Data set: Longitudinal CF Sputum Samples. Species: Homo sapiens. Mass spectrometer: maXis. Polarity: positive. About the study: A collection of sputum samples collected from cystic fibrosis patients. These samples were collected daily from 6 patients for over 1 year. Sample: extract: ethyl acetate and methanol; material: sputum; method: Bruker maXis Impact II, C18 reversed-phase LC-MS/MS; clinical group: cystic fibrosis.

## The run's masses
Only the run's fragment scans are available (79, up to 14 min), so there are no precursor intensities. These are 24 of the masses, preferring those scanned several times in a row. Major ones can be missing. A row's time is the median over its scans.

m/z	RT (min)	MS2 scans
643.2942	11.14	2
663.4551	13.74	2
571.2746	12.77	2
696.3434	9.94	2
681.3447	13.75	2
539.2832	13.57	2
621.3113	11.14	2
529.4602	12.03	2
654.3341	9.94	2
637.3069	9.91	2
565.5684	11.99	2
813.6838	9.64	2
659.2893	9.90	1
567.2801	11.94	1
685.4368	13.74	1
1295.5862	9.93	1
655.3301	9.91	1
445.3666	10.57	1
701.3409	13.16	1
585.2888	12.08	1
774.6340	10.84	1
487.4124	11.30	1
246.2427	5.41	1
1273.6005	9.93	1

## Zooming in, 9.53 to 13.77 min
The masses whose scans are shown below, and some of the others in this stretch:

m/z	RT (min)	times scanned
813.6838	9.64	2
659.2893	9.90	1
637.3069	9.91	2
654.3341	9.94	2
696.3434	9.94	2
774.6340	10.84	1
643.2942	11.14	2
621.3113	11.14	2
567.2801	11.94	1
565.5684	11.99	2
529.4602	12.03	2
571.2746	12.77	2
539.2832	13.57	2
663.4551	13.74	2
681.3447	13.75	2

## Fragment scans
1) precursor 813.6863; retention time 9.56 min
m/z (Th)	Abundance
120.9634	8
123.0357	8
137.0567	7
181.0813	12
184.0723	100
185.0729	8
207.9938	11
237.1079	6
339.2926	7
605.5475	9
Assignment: Lipid: SM 42:2;O2 (C47H93N2O6P, [M+H]+). Only the total of carbons and double bonds is known.
Assigned peaks: 184.0723 = C5H15NO4P+

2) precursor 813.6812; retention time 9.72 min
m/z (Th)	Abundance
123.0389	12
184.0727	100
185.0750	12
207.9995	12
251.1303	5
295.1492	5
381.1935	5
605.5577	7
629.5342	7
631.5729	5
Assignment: SM 42:2;O2, C47H93N2O6P, [M+H]+; sphingomyelin by its class-specific fragments.
Assigned peaks: 184.0727 = C5H15NO4P+; 207.9995 = C5H7NO6P+; 629.5342 = C36H74N2O4P+ loss of C11H20O2

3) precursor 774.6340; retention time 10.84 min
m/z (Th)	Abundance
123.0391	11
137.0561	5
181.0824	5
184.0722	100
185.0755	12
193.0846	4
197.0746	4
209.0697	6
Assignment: ether phosphatidylcholine; PC O-36:1; C44H88NO7P; [M+H]+.
Assigned peaks: 184.0722 = C5H15NO4P+; 193.0846 = C11H13O3+

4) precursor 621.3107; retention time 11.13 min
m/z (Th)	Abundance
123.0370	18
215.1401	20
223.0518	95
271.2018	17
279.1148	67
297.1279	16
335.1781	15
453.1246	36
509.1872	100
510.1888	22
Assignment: Ion C33H51O7P2+, likely [M+H]+ of C33H50O7P2; structure open.
Assigned peaks: 297.1279 = C22H17O+; 453.1246 = C21H27O7P2+ loss of C12H24; 509.1872 = C25H35O7P2+ loss of C8H16
Possible structures for C33H50O7P2 [M+H]+ (probability): CC(C)(C)c1ccc(OP2OCC3(CO2)COP(=O)(Oc2ccc(C(C)(C)C)cc2C(C)(C)C)OC3)c(C(C)(C)C)c1: 0.45; not listed: 0.55

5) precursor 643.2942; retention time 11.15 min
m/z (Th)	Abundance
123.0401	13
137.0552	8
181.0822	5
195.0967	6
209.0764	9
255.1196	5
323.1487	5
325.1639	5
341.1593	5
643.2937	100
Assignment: Comes out with scan 4, and together they fit one molecule, C33H50O7P2, as [M+H]+ there and [M+Na]+ here. So this ion is probably C33H50NaO7P2+.
Assigned peaks: 123.0401 = C5H8NaO2+; 181.0822 = C8H14NaO3+; 209.0764 = C9H14NaO4+; 643.2937 = C33H50NaO7P2+ (precursor)

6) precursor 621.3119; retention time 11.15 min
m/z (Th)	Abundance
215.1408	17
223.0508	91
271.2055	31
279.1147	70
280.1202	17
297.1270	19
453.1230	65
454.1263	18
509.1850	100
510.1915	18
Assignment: Ion C33H51O7P2+, likely [M+H]+ of C33H50O7P2; structure open.
Assigned peaks: 215.1408 = C15H19O+; 271.2055 = C19H27O+; 297.1270 = C22H17O+; 453.1230 = C21H27O7P2+ loss of C12H24; 509.1850 = C25H35O7P2+ loss of C8H16
Possible structures for C33H50O7P2 [M+H]+ (probability): CC(C)(C)c1ccc(OP2OCC3(CO2)COP(=O)(Oc2ccc(C(C)(C)C)cc2C(C)(C)C)OC3)c(C(C)(C)C)c1: 0.45; not listed: 0.55

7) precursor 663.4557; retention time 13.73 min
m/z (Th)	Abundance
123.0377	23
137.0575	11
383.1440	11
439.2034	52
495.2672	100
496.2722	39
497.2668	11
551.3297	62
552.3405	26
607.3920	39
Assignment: C42H63O4P, [M+H]+: Tris(2,4-di-tert-butylphenyl)phosphate or an isomer (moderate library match). c1cc(OP(=O)(Oc2ccc(C(C)(C)C)cc2C(C)(C)C)Oc2ccc(C(C)(C)C)cc2C(C)(C)C)c(C(C)(C)C)cc1C(C)(C)C.
Assigned peaks: 439.2034 = C26H32O4P+; 495.2672 = C30H40O4P+ loss of C12H24; 551.3297 = C34H48O4P+ loss of C8H16; 607.3920 = C38H56O4P+ loss of C4H8

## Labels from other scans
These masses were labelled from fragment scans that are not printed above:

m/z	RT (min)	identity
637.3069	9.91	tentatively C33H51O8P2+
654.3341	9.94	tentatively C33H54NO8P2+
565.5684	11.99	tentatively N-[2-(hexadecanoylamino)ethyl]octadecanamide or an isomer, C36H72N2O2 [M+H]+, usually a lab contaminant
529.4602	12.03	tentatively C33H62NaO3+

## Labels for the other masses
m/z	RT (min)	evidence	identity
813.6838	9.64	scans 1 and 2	SM 42:2;O2, C47H93N2O6P [M+H]+
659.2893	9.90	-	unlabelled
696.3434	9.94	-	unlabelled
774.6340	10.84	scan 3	PC O-36:1, C44H88NO7P [M+H]+
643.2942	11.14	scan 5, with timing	probably [M+Na]+ of the molecule that gives 621.3113 (C33H50O7P2)
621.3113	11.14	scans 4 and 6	probably C33H50O7P2 [M+H]+
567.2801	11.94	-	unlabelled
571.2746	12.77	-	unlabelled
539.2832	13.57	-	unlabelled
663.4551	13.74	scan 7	tentatively Tris(2,4-di-tert-butylphenyl)phosphate or an isomer, C42H63O4P [M+H]+, usually a lab contaminant
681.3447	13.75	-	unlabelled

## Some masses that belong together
- At 11.14 min, 2 masses probably come from one molecule, C33H50O7P2: 621.3113 [M+H]+ and 643.2942 [M+Na]+.